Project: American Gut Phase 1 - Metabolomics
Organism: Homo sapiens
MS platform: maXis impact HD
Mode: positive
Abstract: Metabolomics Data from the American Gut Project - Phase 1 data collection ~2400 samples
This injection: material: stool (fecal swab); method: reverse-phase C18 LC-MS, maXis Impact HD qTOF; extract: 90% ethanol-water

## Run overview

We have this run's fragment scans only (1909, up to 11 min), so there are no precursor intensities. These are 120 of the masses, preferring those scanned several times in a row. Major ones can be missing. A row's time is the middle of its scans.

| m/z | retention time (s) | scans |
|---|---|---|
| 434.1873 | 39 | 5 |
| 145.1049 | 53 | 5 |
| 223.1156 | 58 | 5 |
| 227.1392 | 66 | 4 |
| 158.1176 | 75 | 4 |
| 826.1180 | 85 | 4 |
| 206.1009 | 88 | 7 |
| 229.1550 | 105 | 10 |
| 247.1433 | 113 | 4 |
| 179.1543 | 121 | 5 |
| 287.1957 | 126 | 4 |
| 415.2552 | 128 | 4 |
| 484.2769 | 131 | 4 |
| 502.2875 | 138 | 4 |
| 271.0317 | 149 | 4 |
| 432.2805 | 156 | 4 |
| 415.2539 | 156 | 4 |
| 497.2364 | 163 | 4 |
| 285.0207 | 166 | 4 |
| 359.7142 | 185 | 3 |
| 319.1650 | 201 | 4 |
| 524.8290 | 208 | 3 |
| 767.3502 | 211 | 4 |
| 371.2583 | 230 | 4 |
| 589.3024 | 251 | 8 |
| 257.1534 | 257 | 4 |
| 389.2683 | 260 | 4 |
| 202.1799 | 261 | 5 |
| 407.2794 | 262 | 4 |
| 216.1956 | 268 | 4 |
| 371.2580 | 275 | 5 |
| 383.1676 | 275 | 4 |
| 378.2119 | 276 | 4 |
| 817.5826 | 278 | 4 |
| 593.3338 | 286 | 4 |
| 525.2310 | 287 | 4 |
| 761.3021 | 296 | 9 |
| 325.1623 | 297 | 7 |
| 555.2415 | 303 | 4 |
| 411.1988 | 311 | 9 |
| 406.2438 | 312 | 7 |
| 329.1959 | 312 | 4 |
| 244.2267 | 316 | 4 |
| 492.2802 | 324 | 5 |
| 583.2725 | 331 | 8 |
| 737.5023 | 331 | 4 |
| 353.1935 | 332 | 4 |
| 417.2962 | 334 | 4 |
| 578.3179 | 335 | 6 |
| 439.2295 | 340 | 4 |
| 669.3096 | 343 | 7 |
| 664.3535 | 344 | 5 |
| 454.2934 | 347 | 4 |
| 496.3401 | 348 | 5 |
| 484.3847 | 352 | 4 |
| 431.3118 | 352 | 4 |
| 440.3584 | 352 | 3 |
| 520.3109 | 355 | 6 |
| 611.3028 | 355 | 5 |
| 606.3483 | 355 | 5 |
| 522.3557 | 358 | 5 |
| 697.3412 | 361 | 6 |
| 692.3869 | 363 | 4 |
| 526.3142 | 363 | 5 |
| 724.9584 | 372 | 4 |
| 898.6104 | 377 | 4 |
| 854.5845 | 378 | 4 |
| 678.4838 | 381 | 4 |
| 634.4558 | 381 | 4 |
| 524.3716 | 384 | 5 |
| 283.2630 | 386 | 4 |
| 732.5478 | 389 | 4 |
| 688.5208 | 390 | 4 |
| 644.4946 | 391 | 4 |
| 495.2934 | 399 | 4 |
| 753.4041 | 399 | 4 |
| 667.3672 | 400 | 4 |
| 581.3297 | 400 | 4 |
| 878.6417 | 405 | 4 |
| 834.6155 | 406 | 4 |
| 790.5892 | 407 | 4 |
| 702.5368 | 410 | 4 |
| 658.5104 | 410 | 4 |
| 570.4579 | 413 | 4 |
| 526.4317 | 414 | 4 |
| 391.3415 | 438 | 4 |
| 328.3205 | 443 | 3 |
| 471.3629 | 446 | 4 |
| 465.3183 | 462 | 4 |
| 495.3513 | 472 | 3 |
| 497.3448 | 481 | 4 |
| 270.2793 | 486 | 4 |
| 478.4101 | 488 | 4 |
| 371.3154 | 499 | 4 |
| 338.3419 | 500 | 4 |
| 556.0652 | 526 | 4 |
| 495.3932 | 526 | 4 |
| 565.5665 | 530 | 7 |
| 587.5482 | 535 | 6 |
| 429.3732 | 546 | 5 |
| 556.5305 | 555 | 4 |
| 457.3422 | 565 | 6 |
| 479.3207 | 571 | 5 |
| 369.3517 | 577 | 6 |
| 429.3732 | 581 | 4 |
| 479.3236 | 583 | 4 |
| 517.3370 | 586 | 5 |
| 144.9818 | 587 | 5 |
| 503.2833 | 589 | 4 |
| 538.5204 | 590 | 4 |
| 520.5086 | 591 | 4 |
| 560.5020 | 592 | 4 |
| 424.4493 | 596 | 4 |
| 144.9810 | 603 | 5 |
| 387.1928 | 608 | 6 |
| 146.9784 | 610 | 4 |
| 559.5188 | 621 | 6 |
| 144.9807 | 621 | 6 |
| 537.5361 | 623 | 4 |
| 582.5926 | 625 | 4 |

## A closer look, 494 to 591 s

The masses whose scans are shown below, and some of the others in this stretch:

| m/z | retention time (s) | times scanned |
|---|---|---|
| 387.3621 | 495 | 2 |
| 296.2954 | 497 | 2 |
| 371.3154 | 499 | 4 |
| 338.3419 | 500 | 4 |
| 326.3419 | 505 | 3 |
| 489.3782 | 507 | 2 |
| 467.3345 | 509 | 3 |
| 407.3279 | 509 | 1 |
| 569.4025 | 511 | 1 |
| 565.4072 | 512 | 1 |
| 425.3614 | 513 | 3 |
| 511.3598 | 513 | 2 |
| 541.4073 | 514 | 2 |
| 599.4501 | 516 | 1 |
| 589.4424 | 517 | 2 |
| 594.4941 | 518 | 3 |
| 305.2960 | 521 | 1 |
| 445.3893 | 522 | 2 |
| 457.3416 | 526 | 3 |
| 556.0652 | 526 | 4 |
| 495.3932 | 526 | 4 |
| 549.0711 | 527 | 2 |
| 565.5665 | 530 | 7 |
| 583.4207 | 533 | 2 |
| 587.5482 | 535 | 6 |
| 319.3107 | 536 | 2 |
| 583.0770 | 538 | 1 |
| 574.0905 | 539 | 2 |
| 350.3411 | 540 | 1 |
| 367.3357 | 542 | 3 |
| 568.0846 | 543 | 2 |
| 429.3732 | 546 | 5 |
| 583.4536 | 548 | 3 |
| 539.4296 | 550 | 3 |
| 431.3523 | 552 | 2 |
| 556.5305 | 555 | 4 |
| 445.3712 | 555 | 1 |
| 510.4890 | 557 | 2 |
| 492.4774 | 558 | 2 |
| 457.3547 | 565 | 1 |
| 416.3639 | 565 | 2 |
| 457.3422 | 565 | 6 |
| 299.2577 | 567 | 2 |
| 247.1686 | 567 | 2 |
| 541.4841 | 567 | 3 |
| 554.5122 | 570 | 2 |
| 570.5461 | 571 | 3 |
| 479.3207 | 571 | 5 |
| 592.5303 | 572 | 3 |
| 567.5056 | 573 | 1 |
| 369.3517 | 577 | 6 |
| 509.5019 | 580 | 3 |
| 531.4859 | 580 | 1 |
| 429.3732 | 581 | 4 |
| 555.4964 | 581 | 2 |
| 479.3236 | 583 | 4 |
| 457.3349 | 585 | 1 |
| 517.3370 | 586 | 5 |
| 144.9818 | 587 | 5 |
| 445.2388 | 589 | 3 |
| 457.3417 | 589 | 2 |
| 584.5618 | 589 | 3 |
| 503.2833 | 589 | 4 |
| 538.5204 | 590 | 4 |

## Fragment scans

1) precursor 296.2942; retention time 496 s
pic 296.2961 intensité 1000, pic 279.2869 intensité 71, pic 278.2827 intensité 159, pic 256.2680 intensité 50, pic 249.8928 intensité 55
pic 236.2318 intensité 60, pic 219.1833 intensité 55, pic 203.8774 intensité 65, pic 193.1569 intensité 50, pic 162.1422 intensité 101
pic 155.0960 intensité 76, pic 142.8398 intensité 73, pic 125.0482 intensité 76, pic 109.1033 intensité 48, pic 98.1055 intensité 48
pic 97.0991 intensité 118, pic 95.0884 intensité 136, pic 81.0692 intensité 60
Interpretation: Ion formula probably C19H38NO+. This spectrum alone may not be enough to confirm it.

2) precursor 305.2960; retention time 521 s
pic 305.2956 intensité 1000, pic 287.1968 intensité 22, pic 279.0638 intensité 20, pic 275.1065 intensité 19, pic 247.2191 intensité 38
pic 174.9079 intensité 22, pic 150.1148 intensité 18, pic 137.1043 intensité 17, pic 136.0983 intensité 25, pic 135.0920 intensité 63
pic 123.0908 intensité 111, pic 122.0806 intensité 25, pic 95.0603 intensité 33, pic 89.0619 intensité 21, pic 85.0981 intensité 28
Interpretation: Ion formula probably C20H37N2+. This scan alone may not settle the call.

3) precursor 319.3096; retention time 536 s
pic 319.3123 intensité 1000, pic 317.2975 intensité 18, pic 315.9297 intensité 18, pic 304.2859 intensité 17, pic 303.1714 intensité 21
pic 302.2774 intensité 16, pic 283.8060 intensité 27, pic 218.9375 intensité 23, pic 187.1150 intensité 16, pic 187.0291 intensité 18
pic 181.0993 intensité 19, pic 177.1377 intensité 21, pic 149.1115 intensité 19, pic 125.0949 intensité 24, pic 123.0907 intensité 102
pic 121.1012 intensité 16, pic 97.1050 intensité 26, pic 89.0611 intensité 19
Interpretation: Ion formula probably C21H39N2+. This scan alone may not settle the call.

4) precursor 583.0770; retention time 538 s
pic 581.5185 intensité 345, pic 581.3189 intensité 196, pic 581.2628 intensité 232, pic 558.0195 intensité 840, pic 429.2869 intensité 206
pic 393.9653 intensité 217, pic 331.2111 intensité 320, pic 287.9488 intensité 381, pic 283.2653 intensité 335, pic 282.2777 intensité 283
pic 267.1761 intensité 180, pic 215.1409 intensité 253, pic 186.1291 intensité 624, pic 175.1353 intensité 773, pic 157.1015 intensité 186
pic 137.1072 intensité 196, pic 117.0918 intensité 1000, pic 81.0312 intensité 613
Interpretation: By mass alone: 157.1015 C12H13+, 137.1072 C8H13N2+. No formula scored well. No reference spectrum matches.

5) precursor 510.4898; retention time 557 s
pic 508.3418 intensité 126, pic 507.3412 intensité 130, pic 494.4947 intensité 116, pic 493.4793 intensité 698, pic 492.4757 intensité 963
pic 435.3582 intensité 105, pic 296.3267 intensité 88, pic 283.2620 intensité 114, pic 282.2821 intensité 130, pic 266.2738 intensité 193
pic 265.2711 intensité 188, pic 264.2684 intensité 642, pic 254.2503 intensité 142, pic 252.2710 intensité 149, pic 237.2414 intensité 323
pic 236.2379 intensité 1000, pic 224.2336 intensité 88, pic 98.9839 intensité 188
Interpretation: Likely formula C32H63NO3 ([M+H]+, ion C32H64NO3+). Estimated probability 0.72. Likely class: Sphingolipids. This scan alone may not settle the call.
Peak assignments: m/z 236.2379 C16H30N+; m/z 264.2684 C18H34N+; m/z 283.2620 C18H35O2+; m/z 492.4757 C32H62NO2+

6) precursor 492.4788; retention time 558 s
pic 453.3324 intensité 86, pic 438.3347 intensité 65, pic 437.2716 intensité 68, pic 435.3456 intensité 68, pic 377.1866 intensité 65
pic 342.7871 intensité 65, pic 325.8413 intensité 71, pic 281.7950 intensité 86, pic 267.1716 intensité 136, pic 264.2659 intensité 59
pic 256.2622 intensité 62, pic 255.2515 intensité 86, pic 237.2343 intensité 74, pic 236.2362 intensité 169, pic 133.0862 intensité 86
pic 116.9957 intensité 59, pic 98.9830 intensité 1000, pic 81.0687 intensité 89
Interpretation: Comes out with scan 5, and the two masses fit one molecule, C32H63NO3, as [M+H]+ there and [M+H-H2O]+ here. The ion is then C32H62NO2+.

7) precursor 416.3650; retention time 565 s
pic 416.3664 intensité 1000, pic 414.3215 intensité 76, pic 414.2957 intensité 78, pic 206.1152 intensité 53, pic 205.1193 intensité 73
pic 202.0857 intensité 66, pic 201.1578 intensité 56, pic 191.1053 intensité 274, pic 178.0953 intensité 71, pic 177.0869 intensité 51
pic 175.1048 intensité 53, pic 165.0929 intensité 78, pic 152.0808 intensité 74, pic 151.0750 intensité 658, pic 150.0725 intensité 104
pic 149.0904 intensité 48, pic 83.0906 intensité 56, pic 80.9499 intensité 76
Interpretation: No formula scored well. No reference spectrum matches.

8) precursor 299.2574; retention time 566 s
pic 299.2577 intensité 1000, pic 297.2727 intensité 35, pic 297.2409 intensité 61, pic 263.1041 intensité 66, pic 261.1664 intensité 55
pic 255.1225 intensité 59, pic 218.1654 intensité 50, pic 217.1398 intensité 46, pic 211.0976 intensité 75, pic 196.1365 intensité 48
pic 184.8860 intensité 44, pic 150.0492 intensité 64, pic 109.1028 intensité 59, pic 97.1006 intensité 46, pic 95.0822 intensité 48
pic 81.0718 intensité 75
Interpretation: Ion formula probably C18H35O3+. Possibly formed in the source.

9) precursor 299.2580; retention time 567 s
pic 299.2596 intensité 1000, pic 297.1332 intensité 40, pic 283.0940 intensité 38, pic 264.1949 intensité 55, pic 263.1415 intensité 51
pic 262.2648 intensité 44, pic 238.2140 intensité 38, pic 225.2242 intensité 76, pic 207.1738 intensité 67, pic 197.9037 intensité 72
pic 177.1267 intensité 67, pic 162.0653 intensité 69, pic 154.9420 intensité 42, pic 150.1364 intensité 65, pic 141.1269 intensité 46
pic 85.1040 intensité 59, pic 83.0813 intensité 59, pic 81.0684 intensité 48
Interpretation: Ion formula probably C18H35O3+. Possibly formed in the source.

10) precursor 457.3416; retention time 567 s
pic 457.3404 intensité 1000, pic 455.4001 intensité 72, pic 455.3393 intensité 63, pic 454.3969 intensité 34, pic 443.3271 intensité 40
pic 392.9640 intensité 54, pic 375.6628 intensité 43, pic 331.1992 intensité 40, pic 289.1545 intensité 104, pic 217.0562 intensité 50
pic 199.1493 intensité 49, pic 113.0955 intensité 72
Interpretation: Ion formula probably C28H45N2O3+. This scan alone may not settle the call.

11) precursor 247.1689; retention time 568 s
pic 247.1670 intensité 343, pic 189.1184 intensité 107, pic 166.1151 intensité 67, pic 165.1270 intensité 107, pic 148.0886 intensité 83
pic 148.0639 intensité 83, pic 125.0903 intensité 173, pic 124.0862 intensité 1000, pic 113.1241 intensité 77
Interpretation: Ion formula probably C16H23O2+. This scan alone may not settle the call. Much of the strong signal is not assigned to this ion.

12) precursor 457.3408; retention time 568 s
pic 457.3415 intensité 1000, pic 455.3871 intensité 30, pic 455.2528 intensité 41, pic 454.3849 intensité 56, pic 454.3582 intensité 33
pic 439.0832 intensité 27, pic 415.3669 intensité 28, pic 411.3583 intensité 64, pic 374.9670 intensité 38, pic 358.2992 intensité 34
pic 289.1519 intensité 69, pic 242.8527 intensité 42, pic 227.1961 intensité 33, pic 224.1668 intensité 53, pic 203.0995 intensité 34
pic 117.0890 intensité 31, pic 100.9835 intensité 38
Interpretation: Ion formula probably C28H45N2O3+. This scan alone may not settle the call.

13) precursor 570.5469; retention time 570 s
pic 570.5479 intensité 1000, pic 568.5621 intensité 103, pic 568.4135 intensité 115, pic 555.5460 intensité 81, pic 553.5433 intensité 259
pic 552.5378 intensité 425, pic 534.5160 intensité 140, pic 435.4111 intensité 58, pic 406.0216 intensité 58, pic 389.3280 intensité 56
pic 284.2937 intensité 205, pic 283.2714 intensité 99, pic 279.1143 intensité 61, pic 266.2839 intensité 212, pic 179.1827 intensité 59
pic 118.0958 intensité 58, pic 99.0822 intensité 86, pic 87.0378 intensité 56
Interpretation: Ion formula C35H72NO4+; adduct and structure open.

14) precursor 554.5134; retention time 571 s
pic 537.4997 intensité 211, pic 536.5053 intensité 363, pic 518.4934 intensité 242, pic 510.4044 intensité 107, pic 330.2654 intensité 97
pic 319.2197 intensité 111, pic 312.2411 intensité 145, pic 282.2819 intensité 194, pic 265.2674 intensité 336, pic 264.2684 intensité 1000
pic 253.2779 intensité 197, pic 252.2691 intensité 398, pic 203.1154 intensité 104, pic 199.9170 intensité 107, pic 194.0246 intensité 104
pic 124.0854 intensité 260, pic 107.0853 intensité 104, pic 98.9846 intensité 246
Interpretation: Probably Cer 34:1;O3, C34H67NO4, as [M+H]+. Estimated probability 0.75.
Peak assignments: m/z 107.0853 C8H11+; m/z 252.2691 C17H34N+; m/z 264.2684 C18H34N+; m/z 518.4934 C34H64NO2+; m/z 536.5053 C34H66NO3+

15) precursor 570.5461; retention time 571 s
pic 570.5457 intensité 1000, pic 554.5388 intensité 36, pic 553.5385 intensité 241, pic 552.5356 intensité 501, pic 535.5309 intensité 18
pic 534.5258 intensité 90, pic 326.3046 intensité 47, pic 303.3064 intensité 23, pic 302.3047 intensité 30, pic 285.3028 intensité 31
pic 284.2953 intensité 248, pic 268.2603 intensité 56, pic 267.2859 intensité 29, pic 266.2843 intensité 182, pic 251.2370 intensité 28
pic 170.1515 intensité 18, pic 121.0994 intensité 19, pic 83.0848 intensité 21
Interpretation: Tentatively the lipid Cer 35:0;O3 (C35H71NO4, [M+H]+). Estimated probability 0.51.
Peak assignments: m/z 83.0848 C6H11+; m/z 251.2370 C17H31O+; m/z 266.2843 C18H36N+; m/z 284.2953 C18H38NO+; m/z 302.3047 C18H40NO2+; m/z 326.3046 C20H40NO2+; m/z 534.5258 C35H68NO2+; m/z 552.5356 C35H70NO3+; m/z 570.5457 C35H72NO4+ (precursor)

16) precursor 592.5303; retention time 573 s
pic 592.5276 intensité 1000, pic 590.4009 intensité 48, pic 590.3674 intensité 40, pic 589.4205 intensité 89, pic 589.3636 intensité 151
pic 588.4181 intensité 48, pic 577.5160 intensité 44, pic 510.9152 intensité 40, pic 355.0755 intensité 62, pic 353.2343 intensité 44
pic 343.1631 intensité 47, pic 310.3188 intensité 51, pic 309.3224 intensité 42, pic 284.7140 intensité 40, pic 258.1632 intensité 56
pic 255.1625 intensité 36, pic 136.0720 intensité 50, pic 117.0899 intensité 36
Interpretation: Elutes with scan 15, and the two masses fit one molecule, C35H71NO4, as [M+H]+ there and [M+Na]+ here. Without that clue: Ion formula probably C37H70NO4+. This scan alone may not settle the call.

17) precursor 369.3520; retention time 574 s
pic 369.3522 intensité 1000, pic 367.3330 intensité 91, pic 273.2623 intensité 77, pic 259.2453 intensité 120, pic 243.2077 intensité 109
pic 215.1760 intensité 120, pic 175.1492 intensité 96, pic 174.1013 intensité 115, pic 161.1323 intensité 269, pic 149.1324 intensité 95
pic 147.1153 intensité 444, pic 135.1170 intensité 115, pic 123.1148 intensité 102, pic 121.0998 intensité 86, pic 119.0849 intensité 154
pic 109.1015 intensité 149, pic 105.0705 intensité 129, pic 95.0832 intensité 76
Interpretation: Ion formula C27H45+; adduct and structure open. Possibly formed in the source.

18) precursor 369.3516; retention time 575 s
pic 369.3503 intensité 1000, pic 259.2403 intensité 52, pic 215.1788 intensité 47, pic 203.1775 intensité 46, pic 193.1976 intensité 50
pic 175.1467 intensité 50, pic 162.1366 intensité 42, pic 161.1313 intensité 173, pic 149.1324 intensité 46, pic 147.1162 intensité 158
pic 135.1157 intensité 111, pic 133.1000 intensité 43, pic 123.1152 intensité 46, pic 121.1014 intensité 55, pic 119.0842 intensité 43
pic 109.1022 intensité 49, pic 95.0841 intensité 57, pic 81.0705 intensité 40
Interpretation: Ion formula C27H45+; adduct and structure open. Possibly formed in the source.

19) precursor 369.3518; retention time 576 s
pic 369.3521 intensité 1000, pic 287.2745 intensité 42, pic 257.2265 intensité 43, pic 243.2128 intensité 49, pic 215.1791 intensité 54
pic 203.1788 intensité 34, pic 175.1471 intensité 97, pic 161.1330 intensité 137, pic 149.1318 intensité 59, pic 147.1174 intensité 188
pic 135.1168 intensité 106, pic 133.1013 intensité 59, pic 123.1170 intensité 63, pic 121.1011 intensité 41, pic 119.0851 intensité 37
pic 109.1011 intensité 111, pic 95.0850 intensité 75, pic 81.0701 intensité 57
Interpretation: Tentatively Cholesterol, CC(C)CCCC(C)C1CCC2C3CC=C4CC(O)CCC4(C)C3CCC12C (C27H46O, [M+H-H2O]+). Estimated probability 0.60. Likely class: Steroids and steroid derivatives.
Ranked candidates for C27H46O [M+H-H2O]+: Cholesterol, CC(C)CCCC(C)C1CCC2C3CC=C4CC(O)CCC4(C)C3CCC12C: 0.60; none of these: 0.40
Peak assignments: m/z 81.0701 C6H9+; m/z 95.0850 C7H11+; m/z 109.1011 C8H13+; m/z 119.0851 C9H11+; m/z 121.1011 C9H13+; m/z 123.1170 C9H15+; m/z 133.1013 C10H13+; m/z 135.1168 C10H15+; m/z 147.1174 C11H15+; m/z 149.1318 C11H17+; m/z 161.1330 C12H17+; m/z 175.1471 C13H19+; m/z 203.1788 C15H23+; m/z 215.1791 C16H23+; m/z 257.2265 C19H29+; m/z 369.3521 C27H45+ (precursor)

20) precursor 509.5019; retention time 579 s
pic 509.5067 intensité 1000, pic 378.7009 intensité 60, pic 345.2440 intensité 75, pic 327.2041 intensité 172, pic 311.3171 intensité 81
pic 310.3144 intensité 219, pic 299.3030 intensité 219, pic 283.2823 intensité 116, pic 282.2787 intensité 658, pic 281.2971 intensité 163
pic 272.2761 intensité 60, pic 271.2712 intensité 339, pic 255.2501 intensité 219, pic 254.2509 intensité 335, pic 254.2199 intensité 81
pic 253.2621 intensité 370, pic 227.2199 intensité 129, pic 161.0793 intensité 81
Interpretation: Ion formula probably C32H65N2O2+. This scan alone may not settle the call.

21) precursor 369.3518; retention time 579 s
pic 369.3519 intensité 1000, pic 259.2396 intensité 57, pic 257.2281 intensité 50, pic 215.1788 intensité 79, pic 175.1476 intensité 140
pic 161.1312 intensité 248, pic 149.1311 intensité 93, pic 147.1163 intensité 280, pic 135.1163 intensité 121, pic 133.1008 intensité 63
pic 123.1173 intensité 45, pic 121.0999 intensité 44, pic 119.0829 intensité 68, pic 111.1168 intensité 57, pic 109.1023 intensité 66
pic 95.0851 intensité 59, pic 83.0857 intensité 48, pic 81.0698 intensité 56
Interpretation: Tentatively Cholesterol, CC(C)CCCC(C)C1CCC2C3CC=C4CC(O)CCC4(C)C3CCC12C (C27H46O, [M+H-H2O]+). Estimated probability 0.60. Likely class: Steroids and steroid derivatives.
Ranked candidates for C27H46O [M+H-H2O]+: Cholesterol, CC(C)CCCC(C)C1CCC2C3CC=C4CC(O)CCC4(C)C3CCC12C: 0.60; none of these: 0.40
Peak assignments: m/z 81.0698 C6H9+; m/z 83.0857 C6H11+; m/z 95.0851 C7H11+; m/z 111.1168 C8H15+; m/z 123.1173 C9H15+; m/z 133.1008 C10H13+; m/z 135.1163 C10H15+; m/z 147.1163 C11H15+; m/z 175.1476 C13H19+; m/z 215.1788 C16H23+; m/z 369.3519 C27H45+ (precursor)

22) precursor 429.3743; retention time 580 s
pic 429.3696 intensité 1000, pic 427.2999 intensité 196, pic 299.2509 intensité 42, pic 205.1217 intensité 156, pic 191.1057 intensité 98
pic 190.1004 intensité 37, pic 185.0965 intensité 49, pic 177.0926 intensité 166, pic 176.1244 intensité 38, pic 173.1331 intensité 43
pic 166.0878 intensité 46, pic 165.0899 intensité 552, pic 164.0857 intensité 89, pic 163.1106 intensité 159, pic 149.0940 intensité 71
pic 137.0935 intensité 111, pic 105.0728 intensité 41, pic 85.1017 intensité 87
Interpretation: By mass alone: 173.1331 C13H17+, 85.1017 C6H13+. No formula scored well. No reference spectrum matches.

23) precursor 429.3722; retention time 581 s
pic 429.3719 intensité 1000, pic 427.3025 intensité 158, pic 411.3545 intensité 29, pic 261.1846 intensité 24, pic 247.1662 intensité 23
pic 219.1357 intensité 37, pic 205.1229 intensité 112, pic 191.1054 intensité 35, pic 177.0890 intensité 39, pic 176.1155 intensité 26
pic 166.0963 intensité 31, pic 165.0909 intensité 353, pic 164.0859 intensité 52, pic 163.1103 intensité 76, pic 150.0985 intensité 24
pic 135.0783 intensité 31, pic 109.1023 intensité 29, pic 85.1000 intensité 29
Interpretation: Ion formula C29H49O2+; adduct and structure open. This scan alone may not settle the call. Estimated probability 0.96.
Peak assignments: m/z 165.0909 C10H13O2+; m/z 205.1229 C13H17O2+; m/z 261.1846 C17H25O2+; m/z 429.3719 C29H49O2+ (precursor)

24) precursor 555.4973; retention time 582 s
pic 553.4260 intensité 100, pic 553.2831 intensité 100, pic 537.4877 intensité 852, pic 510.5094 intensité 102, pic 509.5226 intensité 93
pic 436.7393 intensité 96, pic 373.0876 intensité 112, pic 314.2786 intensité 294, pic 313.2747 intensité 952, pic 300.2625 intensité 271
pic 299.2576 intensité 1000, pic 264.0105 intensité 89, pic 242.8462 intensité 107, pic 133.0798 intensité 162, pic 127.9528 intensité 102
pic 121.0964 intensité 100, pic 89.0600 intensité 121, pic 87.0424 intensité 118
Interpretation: Ion formula probably C34H67O5+.
Peak assignments: m/z 299.2576 C18H35O3+; m/z 313.2747 C19H37O3+; m/z 537.4877 C34H65O4+

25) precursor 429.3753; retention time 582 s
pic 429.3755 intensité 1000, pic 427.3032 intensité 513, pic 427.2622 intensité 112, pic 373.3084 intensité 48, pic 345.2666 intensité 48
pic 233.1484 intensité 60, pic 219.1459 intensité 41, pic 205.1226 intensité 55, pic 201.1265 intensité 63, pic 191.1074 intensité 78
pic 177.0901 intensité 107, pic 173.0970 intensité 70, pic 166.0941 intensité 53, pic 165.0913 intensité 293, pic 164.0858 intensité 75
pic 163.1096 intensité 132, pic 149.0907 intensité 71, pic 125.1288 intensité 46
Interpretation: By mass alone: 165.0913 C10H13O2+. No formula scored well. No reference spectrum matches.

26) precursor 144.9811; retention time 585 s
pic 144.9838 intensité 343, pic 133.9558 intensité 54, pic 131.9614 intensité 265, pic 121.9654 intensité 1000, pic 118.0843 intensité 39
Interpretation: Reads as inorganic or metal-containing ion. Estimated probability 0.80.

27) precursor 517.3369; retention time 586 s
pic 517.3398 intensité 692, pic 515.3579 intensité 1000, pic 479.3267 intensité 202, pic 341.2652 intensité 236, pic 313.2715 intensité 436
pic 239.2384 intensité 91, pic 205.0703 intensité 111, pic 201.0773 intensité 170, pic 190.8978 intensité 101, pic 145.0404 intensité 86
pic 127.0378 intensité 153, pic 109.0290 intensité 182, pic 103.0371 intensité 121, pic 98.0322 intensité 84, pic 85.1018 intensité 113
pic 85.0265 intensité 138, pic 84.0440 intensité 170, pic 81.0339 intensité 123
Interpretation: By mass alone: 109.0290 C6H5O2+, 85.1018 C6H13+, 84.0440 C4H6NO+, 81.0339 C5H5O+. No formula scored well. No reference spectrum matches.

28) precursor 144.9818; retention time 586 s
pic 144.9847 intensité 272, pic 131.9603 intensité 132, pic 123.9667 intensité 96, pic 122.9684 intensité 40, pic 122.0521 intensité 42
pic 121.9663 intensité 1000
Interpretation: Reads as inorganic or metal-containing ion. Estimated probability 0.80.

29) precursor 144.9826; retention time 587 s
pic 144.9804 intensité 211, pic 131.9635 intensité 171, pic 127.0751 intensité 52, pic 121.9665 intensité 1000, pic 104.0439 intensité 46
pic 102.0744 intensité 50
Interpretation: Ion formula probably C5H2N2NaS+. This scan alone may not settle the call. Much of the strong signal is not assigned to this ion.

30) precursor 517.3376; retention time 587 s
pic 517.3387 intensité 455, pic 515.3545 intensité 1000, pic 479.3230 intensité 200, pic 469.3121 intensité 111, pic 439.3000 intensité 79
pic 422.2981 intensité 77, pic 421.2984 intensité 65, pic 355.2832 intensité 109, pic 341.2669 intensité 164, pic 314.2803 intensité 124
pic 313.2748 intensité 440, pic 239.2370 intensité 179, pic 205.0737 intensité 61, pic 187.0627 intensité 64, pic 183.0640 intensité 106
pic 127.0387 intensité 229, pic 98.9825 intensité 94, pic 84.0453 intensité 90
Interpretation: Ion formula probably C27H49O9+.

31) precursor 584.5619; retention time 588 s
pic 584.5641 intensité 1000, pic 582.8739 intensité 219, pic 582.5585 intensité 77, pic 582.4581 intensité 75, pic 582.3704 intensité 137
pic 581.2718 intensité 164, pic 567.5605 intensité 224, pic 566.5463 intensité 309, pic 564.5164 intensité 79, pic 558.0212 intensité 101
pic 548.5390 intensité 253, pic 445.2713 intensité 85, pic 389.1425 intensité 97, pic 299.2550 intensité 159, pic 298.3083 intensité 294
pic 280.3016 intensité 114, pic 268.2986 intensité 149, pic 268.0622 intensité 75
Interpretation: Ion formula probably C36H74NO4+.

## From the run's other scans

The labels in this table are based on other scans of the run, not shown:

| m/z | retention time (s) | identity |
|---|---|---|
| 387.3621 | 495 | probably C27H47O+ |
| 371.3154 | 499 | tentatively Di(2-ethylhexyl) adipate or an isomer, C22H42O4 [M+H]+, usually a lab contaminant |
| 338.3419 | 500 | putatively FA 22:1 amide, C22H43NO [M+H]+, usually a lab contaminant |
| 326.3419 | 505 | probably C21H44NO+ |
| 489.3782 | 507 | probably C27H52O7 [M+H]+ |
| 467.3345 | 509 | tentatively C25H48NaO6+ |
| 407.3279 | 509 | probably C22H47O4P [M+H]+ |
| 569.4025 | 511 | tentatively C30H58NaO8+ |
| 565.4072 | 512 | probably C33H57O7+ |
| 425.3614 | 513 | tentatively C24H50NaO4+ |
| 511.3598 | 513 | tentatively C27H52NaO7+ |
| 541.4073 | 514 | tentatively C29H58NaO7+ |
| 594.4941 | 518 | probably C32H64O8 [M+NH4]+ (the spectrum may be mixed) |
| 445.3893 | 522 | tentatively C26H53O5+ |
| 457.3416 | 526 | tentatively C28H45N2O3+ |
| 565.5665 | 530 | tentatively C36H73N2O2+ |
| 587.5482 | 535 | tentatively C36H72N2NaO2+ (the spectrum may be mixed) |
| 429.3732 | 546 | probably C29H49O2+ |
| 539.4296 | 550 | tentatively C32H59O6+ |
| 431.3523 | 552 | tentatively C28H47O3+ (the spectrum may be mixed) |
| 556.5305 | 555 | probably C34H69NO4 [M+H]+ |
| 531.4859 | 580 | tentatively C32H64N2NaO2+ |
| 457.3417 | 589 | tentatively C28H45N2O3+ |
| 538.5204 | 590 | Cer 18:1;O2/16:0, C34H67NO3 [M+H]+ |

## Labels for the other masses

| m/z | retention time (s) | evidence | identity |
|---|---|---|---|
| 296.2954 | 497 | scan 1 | tentatively C19H38NO+ |
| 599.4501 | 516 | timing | probably [M+Na]+ of the molecule that gives 594.4941 (C32H64O8) |
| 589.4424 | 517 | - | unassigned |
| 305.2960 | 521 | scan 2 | tentatively C20H37N2+ |
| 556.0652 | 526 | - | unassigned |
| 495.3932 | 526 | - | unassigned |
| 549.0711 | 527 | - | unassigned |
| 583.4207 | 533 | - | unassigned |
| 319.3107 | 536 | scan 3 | tentatively C21H39N2+ |
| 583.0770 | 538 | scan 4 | unassigned |
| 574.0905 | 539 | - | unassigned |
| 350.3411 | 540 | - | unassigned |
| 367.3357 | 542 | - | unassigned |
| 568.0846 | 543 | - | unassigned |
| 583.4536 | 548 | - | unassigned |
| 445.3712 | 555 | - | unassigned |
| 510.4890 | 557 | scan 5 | probably C32H63NO3 [M+H]+ |
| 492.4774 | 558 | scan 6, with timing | probably [M+H-H2O]+ of the molecule that gives 510.4890 (C32H63NO3) |
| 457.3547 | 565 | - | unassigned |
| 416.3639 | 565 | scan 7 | unassigned |
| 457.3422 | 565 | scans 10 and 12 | tentatively C28H45N2O3+ |
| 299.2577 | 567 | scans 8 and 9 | tentatively C18H35O3+ |
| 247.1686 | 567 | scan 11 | tentatively C16H23O2+ (the spectrum may be mixed) |
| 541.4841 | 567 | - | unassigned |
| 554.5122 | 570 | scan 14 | likely Cer 34:1;O3, C34H67NO4 [M+H]+ |
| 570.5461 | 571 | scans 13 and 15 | tentatively Cer 35:0;O3, C35H71NO4 [M+H]+ |
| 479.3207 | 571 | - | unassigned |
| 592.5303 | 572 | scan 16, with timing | tentatively C37H70NO4+, though it may just be [M+Na]+ of the molecule that gives 570.5461 (tentatively Cer 35:0;O3) |
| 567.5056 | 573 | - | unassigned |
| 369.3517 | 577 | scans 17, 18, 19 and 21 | tentatively Cholesterol, C27H46O [M+H-H2O]+ |
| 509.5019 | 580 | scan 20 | tentatively C32H65N2O2+ |
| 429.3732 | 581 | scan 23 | probably C29H49O2+ |
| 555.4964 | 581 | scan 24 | tentatively C34H67O5+ |
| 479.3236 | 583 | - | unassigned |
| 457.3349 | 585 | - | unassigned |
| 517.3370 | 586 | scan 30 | tentatively C27H49O9+ |
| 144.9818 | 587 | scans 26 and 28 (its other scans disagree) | probably an inorganic or metal-containing ion |
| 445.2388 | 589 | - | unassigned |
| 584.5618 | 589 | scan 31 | tentatively C36H74NO4+ |
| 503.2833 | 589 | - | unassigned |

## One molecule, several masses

- At 518 s, 2 masses probably come from one molecule, C32H64O8: 594.4941 [M+NH4]+ and 599.4501 [M+Na]+.
- At 557 s, 2 masses probably come from one molecule, C32H63NO3: 510.4890 [M+H]+ and 492.4774 [M+H-H2O]+.